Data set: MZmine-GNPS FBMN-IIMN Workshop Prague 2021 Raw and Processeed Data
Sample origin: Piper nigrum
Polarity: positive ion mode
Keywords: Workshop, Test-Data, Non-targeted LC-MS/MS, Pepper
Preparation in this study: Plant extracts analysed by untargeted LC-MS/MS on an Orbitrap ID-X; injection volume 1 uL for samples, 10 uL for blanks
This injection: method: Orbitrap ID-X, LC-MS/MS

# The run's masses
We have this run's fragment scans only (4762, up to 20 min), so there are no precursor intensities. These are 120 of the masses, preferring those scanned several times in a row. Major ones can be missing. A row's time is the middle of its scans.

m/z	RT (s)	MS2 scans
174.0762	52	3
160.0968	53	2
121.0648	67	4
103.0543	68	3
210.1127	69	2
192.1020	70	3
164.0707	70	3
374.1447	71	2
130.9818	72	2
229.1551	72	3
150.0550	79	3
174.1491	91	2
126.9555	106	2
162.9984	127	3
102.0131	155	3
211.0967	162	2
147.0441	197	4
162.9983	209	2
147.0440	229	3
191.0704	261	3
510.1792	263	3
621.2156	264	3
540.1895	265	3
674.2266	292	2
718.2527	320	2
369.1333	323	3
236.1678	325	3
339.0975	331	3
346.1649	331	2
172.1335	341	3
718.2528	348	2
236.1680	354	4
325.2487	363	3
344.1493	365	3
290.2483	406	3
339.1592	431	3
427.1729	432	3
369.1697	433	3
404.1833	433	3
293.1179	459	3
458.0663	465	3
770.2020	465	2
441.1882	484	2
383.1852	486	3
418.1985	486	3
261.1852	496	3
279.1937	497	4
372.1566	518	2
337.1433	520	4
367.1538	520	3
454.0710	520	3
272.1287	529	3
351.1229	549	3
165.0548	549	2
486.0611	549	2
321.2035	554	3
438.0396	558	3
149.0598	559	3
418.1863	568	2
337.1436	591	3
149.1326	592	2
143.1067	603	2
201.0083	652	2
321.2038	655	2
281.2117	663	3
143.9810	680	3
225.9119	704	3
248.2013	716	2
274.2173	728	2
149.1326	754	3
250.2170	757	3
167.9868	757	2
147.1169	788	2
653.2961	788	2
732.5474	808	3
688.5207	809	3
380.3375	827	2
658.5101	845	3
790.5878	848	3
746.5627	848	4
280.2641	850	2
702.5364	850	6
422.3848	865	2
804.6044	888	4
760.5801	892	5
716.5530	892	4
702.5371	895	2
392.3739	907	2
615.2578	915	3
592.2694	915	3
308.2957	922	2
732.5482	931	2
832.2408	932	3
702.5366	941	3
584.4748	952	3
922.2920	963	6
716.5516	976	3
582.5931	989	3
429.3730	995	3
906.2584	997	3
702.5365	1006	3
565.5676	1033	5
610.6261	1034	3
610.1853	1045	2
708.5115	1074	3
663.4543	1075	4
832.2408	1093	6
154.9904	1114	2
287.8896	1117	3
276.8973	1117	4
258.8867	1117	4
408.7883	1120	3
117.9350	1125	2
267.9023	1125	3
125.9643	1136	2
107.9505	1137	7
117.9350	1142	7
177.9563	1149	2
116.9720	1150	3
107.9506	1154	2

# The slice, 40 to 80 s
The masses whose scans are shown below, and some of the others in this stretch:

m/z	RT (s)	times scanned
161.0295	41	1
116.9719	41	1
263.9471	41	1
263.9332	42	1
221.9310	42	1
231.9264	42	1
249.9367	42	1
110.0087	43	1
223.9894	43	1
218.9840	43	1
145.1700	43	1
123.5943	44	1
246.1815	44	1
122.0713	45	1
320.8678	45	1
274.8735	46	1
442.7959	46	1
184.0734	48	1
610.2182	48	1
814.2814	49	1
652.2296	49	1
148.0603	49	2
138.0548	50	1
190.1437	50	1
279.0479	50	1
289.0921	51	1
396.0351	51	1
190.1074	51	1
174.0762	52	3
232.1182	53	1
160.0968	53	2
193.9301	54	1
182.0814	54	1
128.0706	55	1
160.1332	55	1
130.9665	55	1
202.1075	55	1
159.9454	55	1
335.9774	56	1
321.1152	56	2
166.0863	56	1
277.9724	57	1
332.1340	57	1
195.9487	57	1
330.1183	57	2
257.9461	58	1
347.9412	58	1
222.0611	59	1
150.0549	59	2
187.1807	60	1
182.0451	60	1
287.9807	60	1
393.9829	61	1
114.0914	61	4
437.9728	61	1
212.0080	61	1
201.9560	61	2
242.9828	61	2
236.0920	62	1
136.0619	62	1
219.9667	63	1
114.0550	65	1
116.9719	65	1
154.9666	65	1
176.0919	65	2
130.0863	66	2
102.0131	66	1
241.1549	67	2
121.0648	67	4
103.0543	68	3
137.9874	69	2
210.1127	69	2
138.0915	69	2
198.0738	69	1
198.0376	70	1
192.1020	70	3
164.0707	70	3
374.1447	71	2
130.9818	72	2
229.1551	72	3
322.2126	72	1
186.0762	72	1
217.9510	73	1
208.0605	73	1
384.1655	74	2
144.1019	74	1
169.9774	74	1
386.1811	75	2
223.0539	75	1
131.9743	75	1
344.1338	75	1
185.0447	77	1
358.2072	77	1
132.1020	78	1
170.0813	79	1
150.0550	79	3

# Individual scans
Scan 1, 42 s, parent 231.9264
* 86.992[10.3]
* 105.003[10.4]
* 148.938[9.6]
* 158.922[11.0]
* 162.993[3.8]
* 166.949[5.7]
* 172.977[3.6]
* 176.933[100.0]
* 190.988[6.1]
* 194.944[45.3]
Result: Reads as inorganic or metal-containing ion. Estimated probability 0.80.

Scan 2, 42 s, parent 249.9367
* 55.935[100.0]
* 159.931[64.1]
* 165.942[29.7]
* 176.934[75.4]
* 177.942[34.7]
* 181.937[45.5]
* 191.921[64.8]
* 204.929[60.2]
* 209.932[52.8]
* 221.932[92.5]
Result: Reads as inorganic or metal-containing ion. Estimated probability 0.65.

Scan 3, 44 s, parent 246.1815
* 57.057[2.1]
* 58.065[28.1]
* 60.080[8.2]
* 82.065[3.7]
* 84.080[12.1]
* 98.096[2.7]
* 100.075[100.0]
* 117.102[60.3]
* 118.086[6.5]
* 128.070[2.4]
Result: Likely formula C11H24N3O3 ([M]+, ion C11H24N3O3+). Estimated probability 0.70.
Chance of each structure for C11H24N3O3 [M]+: C[N+](C)(C)CC(=O)NCCCCC(N)C(=O)O, p=0.22 | C[N+](C)(C)CC(=O)NC(CCCCN)C(=O)O (in silico), p=0.12 | other, p=0.66
Fragment ions: 58.065 = C3H8N+ | 60.080 = C3H10N+ | 84.080 = C5H10N+ | 100.075 = C5H10NO+ | 117.102 = C5H13N2O+ | 118.086 = C5H12NO2+

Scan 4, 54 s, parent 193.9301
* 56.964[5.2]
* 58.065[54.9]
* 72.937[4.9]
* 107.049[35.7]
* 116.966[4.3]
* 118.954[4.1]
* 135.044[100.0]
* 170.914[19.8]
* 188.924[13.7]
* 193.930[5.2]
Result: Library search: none. No formula scored well.

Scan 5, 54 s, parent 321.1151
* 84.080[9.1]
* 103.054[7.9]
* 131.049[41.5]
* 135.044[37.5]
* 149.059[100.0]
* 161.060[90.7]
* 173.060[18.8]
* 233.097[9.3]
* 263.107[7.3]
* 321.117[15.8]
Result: The ion at 161.060 would be the monomer if this is a proton-bound dimer. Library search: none. No formula scored well. By mass alone: 103.054 C8H7+, 84.080 C5H10N+.

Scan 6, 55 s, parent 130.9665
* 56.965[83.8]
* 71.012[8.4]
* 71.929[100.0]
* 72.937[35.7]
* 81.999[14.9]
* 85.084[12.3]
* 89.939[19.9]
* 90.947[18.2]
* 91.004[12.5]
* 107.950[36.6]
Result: Reads as inorganic or metal-containing ion. Estimated probability 0.80.

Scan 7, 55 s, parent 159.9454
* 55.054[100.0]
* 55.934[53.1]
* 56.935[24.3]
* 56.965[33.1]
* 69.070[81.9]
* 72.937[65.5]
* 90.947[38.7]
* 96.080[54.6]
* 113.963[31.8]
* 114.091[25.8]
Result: Likely iron adduct ion: FeC3H4O4+. Estimated probability 0.97.

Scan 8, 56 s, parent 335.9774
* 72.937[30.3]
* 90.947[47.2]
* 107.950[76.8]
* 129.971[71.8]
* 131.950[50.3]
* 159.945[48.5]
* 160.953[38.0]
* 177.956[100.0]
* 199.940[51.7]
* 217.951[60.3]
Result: Reads as inorganic or metal-containing ion. Estimated probability 0.80.

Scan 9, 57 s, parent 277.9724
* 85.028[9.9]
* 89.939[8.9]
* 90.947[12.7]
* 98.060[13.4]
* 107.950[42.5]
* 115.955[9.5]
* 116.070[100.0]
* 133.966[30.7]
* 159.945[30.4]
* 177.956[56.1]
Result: Reads as inorganic or metal-containing ion. Estimated probability 0.80.

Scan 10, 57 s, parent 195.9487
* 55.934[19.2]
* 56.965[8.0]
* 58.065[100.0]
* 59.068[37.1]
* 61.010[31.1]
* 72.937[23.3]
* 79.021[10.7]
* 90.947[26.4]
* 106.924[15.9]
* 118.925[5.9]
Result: Reads as inorganic or metal-containing ion. This scan alone may not settle the call. Estimated probability 0.78.

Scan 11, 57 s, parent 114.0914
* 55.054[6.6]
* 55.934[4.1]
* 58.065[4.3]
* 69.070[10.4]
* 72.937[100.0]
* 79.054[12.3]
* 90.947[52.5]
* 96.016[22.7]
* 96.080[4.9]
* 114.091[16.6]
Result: Composition C6H12NO+; not identified further. Much of the strong signal is not assigned to this ion.

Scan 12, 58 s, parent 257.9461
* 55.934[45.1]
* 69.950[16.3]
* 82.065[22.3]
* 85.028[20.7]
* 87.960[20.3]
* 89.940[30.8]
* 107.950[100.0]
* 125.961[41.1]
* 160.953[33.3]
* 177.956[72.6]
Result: Reads as inorganic or metal-containing ion. Estimated probability 0.80.

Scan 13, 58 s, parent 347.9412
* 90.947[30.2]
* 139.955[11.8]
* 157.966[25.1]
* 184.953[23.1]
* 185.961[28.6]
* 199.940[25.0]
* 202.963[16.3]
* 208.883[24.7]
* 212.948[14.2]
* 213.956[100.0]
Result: Reads as inorganic or metal-containing ion. Estimated probability 0.80.

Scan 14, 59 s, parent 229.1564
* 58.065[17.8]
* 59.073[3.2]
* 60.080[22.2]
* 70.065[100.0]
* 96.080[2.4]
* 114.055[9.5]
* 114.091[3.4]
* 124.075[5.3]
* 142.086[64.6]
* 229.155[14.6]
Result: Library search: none. No formula scored well.

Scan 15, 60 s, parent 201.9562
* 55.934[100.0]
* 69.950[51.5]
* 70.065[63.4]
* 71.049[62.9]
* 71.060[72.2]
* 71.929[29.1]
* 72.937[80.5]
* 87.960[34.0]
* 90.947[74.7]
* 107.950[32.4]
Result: Reads as inorganic or metal-containing ion. Estimated probability 0.80.

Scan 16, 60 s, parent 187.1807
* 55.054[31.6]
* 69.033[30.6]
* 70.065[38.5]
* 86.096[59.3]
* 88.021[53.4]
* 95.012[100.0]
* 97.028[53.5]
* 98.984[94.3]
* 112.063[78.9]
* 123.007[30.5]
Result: Best ion formula, uncertain: C10H23N2O+. The call may need more than this one scan. Much of the strong signal is not assigned to this ion.

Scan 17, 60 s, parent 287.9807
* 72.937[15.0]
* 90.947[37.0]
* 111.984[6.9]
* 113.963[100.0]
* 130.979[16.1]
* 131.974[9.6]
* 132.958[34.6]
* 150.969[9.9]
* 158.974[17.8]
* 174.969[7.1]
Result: Reads as inorganic or metal-containing ion. Estimated probability 0.80.

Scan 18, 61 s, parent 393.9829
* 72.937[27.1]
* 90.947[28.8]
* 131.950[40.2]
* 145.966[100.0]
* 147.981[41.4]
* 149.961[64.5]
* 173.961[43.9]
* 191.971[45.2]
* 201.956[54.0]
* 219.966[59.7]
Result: Reads as inorganic or metal-containing ion. Estimated probability 0.80.

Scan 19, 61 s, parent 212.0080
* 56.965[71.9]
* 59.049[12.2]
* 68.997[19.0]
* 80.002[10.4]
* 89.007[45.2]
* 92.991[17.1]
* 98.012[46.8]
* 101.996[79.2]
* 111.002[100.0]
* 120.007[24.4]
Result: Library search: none. No formula scored well.

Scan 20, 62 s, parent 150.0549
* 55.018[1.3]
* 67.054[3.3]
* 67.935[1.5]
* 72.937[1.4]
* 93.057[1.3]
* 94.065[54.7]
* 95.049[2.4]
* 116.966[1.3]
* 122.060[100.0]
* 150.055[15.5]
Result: Composition C8H8NO2+; not identified further. Estimated probability 1.00. Likely class: Pyridines and derivatives.
Fragment ions: 94.065 = C6H8N+ | 122.060 = C7H8NO+ | 150.055 = C8H8NO2+ precursor

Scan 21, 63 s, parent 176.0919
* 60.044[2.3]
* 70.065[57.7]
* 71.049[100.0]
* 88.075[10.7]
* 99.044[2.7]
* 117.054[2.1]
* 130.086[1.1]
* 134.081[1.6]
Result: Likely formula C7H13NO4 ([M+H]+, ion C7H14NO4+). Estimated probability 0.99.
Chance of each structure for C7H13NO4 [M+H]+: 5-acetamido-2-hydroxypentanoic acid, CC(=O)NCCCC(O)C(=O)O, p=0.14 | 2-acetamido-5-hydroxypentanoic acid, CC(=O)NC(CCCO)C(=O)O (in silico), p=0.08 | other, p=0.78
Fragment ions: 70.065 = C4H8N+ | 71.049 = C4H7O+ | 88.075 = C4H10NO+

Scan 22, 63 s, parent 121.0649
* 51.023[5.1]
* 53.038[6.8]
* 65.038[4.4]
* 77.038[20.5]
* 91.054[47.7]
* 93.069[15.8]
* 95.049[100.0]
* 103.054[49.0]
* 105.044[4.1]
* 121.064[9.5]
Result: Composition C8H9O+; not identified further. Estimated probability 1.00.
Fragment ions: 51.023 = C4H3+ | 53.038 = C4H5+ | 65.038 = C5H5+ | 77.038 = C6H5+ | 91.054 = C7H7+ | 93.069 = C7H9+ | 95.049 = C6H7O+ | 103.054 = C8H7+ | 121.064 = C8H9O+ precursor

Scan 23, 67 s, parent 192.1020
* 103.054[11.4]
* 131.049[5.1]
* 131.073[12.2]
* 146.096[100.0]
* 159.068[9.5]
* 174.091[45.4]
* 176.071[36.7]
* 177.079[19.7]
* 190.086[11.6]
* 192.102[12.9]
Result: Composition C11H14NO2+; not identified further. Estimated probability 0.98.
Fragment ions: 103.054 = C8H7+ | 131.049 = C9H7O+ | 131.073 = C9H9N+• | 146.096 = C10H12N+ | 174.091 = C11H12NO+ | 176.071 = C10H10NO2+ | 177.079 = C10H11NO2+• | 192.102 = C11H14NO2+ precursor

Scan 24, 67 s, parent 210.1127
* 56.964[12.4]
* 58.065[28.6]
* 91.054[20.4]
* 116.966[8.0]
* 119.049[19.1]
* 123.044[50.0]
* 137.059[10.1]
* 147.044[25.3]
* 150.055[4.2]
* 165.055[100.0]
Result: Likely formula C11H15NO3 ([M+H]+, ion C11H16NO3+). Estimated probability 0.93.
Fragment ions: 58.065 = C3H8N+ | 91.054 = C7H7+ | 119.049 = C8H7O+ | 123.044 = C7H7O2+ | 137.059 = C8H9O2+ | 147.044 = C9H7O2+ | 150.055 = C8H8NO2+ | 165.055 = C9H9O3+

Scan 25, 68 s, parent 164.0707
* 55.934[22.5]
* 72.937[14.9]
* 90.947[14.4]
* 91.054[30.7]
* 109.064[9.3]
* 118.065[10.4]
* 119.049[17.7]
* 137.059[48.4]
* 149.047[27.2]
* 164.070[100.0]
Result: Composition C9H10NO2+; not identified further. Estimated probability 0.99.
Fragment ions: 91.054 = C7H7+ | 109.064 = C7H9O+ | 118.065 = C8H8N+ | 119.049 = C8H7O+ | 137.059 = C8H9O2+ | 149.047 = C8H7NO2+• | 164.070 = C9H10NO2+ precursor

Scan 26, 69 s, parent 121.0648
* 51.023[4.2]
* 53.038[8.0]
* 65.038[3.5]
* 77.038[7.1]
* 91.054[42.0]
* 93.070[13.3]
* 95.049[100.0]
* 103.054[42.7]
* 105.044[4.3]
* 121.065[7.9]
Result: Composition C8H9O+; not identified further. Estimated probability 1.00.
Fragment ions: 51.023 = C4H3+ | 53.038 = C4H5+ | 77.038 = C6H5+ | 91.054 = C7H7+ | 93.070 = C7H9+ | 95.049 = C6H7O+ | 103.054 = C8H7+ | 121.065 = C8H9O+ precursor

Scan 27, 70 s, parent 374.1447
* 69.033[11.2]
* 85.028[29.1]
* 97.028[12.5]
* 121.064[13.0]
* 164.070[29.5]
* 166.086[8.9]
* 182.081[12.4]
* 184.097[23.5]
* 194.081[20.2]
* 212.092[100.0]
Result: Composition C16H24NO9+; not identified further. Estimated probability 1.00.
Fragment ions: 69.033 = C4H5O+ | 85.028 = C4H5O2+ | 97.028 = C5H5O2+ | 121.064 = C8H9O+ | 164.070 = C9H10NO2+ | 166.086 = C9H12NO2+ | 182.081 = C9H12NO3+ | 184.097 = C9H14NO3+ | 194.081 = C10H12NO3+ | 212.092 = C10H14NO4+

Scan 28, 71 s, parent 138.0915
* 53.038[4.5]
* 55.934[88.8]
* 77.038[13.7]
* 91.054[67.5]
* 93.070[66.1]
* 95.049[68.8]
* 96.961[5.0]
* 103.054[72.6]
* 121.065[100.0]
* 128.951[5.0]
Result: Composition C8H12NO+; not identified further. Estimated probability 1.00.
Fragment ions: 53.038 = C4H5+ | 77.038 = C6H5+ | 91.054 = C7H7+ | 93.070 = C7H9+ | 95.049 = C6H7O+ | 103.054 = C8H7+ | 121.065 = C8H9O+

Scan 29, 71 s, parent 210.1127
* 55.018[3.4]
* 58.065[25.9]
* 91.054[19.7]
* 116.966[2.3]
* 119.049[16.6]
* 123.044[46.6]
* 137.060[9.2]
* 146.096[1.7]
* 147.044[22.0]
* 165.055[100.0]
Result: Likely formula C11H15NO3 ([M+H]+, ion C11H16NO3+). Estimated probability 0.93.
Fragment ions: 58.065 = C3H8N+ | 91.054 = C7H7+ | 119.049 = C8H7O+ | 123.044 = C7H7O2+ | 137.060 = C8H9O2+ | 147.044 = C9H7O2+ | 165.055 = C9H9O3+

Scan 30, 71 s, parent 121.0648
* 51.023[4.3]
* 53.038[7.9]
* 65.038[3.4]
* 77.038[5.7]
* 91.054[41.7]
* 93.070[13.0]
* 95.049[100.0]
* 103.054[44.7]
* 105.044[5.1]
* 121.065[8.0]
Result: Composition C8H9O+; not identified further. Estimated probability 1.00.
Fragment ions: 51.023 = C4H3+ | 53.038 = C4H5+ | 77.038 = C6H5+ | 91.054 = C7H7+ | 93.070 = C7H9+ | 95.049 = C6H7O+ | 103.054 = C8H7+ | 121.065 = C8H9O+ precursor

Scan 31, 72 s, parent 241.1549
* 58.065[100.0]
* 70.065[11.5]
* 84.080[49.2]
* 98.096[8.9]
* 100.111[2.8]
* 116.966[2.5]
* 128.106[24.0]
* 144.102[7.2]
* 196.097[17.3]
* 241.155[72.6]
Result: Composition C12H21N2O3+; not identified further. Estimated probability 1.00.
Fragment ions: 58.065 = C3H8N+ | 70.065 = C4H8N+ | 84.080 = C5H10N+ | 98.096 = C6H12N+ | 128.106 = C7H14NO+ | 144.102 = C7H14NO2+ | 196.097 = C10H14NO3+ | 241.155 = C12H21N2O3+ precursor

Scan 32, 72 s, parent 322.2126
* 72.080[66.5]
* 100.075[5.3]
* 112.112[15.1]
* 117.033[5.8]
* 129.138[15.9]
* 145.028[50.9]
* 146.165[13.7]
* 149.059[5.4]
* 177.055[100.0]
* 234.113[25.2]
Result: Likely formula C17H27N3O3 ([M+H]+, ion C17H28N3O3+). Estimated probability 0.95.
Chance of each structure for C17H27N3O3 [M+H]+: COc1cc(C=CC(=O)NCCCNCCCCN)ccc1O (in silico), p=0.18 | COc1cc(C=CC(=O)NCCCCNCCCN)ccc1O, p=0.16 | other, p=0.66
Fragment ions: 72.080 = C4H10N+ | 100.075 = C5H10NO+ | 112.112 = C7H14N+ | 117.033 = C8H5O+ | 129.138 = C7H17N2+ | 145.028 = C9H5O2+ | 146.165 = C7H20N3+ | 149.059 = C9H9O2+ | 177.055 = C10H9O3+ | 234.113 = C13H16NO3+

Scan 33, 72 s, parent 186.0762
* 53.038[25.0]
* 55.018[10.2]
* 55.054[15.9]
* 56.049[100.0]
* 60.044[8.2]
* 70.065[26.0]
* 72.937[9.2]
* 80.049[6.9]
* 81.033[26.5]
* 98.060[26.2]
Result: Composition C8H12NO4+; not identified further. Estimated probability 1.00.
Chance of each structure for C8H13NO5 [M+H-H2O]+: N2-Acetyl-aminoadipate, CC(=O)NC(CCCC(=O)O)C(=O)O, p=0.15 | other, p=0.85
Fragment ions: 53.038 = C4H5+ | 55.018 = C3H3O+ | 55.054 = C4H7+ | 56.049 = C3H6N+ | 60.044 = C2H6NO+ | 70.065 = C4H8N+ | 80.049 = C5H6N+ | 81.033 = C5H5O+ | 98.060 = C5H8NO+

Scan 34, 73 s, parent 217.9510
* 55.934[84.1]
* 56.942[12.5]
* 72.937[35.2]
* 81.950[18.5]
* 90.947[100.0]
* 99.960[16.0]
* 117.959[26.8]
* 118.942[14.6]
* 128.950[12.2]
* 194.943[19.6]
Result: Reads as inorganic or metal-containing ion. Estimated probability 0.80.

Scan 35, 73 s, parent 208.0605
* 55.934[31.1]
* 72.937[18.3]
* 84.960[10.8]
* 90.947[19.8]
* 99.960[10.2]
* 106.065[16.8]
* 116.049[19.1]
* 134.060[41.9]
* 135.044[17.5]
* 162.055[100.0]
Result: Composition C10H10NO4+; not identified further. Estimated probability 1.00.
Chance of each structure for C10H9NO4 [M+H]+: JS-1, O=C(O)C1Cc2cc(O)c(O)cc2C=N1, p=0.07 | 6,8-dihydroxy-3,4-dihydroisoquinoline-3-carboxylic acid, O=C(O)C1Cc2cc(O)cc(O)c2C=N1, p=0.05 | other, p=0.88
Fragment ions: 106.065 = C7H8N+ | 116.049 = C8H6N+ | 134.060 = C8H8NO+ | 135.044 = C8H7O2+ | 162.055 = C9H8NO2+

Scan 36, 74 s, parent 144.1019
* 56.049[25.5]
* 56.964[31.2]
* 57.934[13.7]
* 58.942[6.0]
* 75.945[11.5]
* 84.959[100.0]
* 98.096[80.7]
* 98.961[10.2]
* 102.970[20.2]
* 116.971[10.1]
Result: Composition C7H14NO2+; not identified further. Much of the strong signal is not assigned to this ion.

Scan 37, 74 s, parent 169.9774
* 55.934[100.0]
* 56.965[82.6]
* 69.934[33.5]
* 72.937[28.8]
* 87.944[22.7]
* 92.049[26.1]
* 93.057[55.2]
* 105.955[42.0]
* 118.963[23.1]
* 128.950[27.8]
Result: Reads as inorganic or metal-containing ion. Estimated probability 0.80.

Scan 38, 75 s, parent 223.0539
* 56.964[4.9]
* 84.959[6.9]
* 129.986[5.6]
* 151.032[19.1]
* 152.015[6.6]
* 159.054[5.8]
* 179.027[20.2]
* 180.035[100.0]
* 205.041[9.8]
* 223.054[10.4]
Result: Likely formula C10H10N2O2S ([M+H]+, ion C10H11N2O2S+). Estimated probability 0.73.
Fragment ions: 151.032 = C7H7N2S+ | 152.015 = C7H6NOS+ | 159.054 = C9H7N2O+ | 179.027 = C8H7N2OS+ | 180.035 = C8H8N2OS+• | 223.054 = C10H11N2O2S+ precursor

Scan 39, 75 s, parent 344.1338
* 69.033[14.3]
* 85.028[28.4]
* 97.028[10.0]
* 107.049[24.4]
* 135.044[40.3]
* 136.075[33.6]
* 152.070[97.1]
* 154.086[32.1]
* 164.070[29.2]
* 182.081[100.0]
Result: Precursor ion composition C15H22NO8+; no structure assigned.
Fragment ions: 69.033 = C4H5O+ | 85.028 = C4H5O2+ | 97.028 = C5H5O2+ | 107.049 = C7H7O+ | 135.044 = C8H7O2+ | 152.070 = C8H10NO2+ | 154.086 = C8H12NO2+ | 164.070 = C9H10NO2+ | 182.081 = C9H12NO3+

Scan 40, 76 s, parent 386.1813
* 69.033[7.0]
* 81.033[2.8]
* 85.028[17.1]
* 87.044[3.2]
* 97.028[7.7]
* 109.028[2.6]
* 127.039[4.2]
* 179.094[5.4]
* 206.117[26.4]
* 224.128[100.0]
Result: Likely formula C18H27NO8 ([M+H]+, ion C18H28NO8+). Estimated probability 0.96.
Fragment ions: 69.033 = C4H5O+ | 85.028 = C4H5O2+ | 97.028 = C5H5O2+ | 127.039 = C6H7O3+ | 206.117 = C12H16NO2+ | 224.128 = C12H18NO3+

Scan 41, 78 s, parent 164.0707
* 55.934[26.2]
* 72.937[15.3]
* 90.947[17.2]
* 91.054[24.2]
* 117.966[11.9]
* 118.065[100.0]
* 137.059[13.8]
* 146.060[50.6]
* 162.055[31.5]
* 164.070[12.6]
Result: Composition C9H10NO2+; not identified further. Estimated probability 1.00.
Chance of each structure for C9H9NO2 [M+H]+: 3,4-dihydroisoquinoline-6,7-diol, Oc1cc2c(cc1O)CCN=C2, p=0.21 | 3,4-dihydroisoquinoline-7,8-diol, Oc1ccc2c(c1O)C=NCC2, p=0.07 | other, p=0.72
Fragment ions: 91.054 = C7H7+ | 118.065 = C8H8N+ | 137.059 = C8H9O2+ | 146.060 = C9H8NO+ | 164.070 = C9H10NO2+ precursor

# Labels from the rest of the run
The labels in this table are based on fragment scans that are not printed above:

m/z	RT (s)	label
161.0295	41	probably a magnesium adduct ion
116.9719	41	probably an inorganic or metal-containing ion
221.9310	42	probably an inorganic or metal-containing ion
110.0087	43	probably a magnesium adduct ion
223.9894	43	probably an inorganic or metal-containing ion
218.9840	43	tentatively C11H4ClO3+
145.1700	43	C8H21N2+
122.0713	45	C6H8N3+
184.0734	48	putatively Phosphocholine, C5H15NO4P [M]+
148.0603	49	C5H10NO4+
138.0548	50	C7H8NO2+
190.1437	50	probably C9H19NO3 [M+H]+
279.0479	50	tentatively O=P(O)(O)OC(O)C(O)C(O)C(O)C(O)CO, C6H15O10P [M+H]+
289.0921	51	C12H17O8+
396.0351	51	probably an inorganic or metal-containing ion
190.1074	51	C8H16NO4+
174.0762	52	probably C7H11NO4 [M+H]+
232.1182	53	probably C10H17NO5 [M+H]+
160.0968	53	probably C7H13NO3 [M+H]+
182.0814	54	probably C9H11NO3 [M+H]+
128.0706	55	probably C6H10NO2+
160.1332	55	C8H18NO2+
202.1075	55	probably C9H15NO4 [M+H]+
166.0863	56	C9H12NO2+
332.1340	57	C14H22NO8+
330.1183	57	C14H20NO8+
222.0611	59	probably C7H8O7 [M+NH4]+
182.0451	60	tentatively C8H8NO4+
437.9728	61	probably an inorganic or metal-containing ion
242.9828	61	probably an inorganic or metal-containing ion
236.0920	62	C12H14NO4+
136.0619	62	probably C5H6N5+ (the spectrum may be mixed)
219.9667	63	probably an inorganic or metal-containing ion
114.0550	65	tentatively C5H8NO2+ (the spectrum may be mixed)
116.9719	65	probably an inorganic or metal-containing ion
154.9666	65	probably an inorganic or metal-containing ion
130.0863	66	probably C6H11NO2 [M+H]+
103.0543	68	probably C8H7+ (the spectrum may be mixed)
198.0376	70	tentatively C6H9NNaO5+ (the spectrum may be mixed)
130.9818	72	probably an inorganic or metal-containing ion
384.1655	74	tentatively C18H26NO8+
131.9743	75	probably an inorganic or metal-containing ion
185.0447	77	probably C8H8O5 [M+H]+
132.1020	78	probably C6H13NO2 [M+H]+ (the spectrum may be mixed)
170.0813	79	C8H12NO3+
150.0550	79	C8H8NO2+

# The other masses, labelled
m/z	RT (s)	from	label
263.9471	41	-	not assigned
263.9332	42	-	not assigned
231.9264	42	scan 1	probably an inorganic or metal-containing ion
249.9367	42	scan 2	probably an inorganic or metal-containing ion
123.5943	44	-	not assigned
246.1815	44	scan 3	probably C11H24N3O3 [M]+
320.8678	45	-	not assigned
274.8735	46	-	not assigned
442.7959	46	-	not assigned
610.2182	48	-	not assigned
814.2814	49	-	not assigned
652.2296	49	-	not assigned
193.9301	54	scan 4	not assigned
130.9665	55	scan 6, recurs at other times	probably an inorganic or metal-containing ion (perhaps background, or a peak's tail)
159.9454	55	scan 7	probably an iron adduct ion
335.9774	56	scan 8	probably an inorganic or metal-containing ion
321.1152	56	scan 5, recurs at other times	not assigned (perhaps background, or a peak's tail)
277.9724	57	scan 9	probably an inorganic or metal-containing ion
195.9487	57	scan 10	probably an inorganic or metal-containing ion
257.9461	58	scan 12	probably an inorganic or metal-containing ion
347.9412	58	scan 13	probably an inorganic or metal-containing ion
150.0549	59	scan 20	C8H8NO2+
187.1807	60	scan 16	tentatively C10H23N2O+ (the spectrum may be mixed)
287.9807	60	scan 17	probably an inorganic or metal-containing ion
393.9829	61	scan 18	probably an inorganic or metal-containing ion
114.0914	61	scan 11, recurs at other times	probably C6H12NO+ (the spectrum may be mixed) (perhaps background, or a peak's tail)
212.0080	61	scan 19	not assigned
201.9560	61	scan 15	probably an inorganic or metal-containing ion
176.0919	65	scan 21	probably C7H13NO4 [M+H]+
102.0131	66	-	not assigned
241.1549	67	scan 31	C12H21N2O3+
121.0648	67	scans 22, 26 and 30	C8H9O+
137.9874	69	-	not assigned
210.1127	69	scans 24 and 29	probably C11H15NO3 [M+H]+
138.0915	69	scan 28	C8H12NO+
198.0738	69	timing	probably [M+Na]+ of the molecule that gives 176.0919 (C7H13NO4)
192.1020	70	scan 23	C11H14NO2+
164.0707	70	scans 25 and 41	C9H10NO2+
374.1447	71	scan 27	C16H24NO9+
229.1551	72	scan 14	not assigned
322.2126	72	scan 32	probably C17H27N3O3 [M+H]+
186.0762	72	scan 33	C8H12NO4+
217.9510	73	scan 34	probably an inorganic or metal-containing ion
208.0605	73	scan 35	C10H10NO4+
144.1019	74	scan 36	probably C7H14NO2+ (the spectrum may be mixed)
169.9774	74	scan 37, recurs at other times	probably an inorganic or metal-containing ion (perhaps background, or a peak's tail)
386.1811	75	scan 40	probably C18H27NO8 [M+H]+
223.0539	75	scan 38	probably C10H10N2O2S [M+H]+
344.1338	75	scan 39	C15H22NO8+
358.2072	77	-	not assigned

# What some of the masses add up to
- At 65 s, 2 masses probably come from one molecule, C7H13NO4: 176.0919 [M+H]+ and 198.0738 [M+Na]+.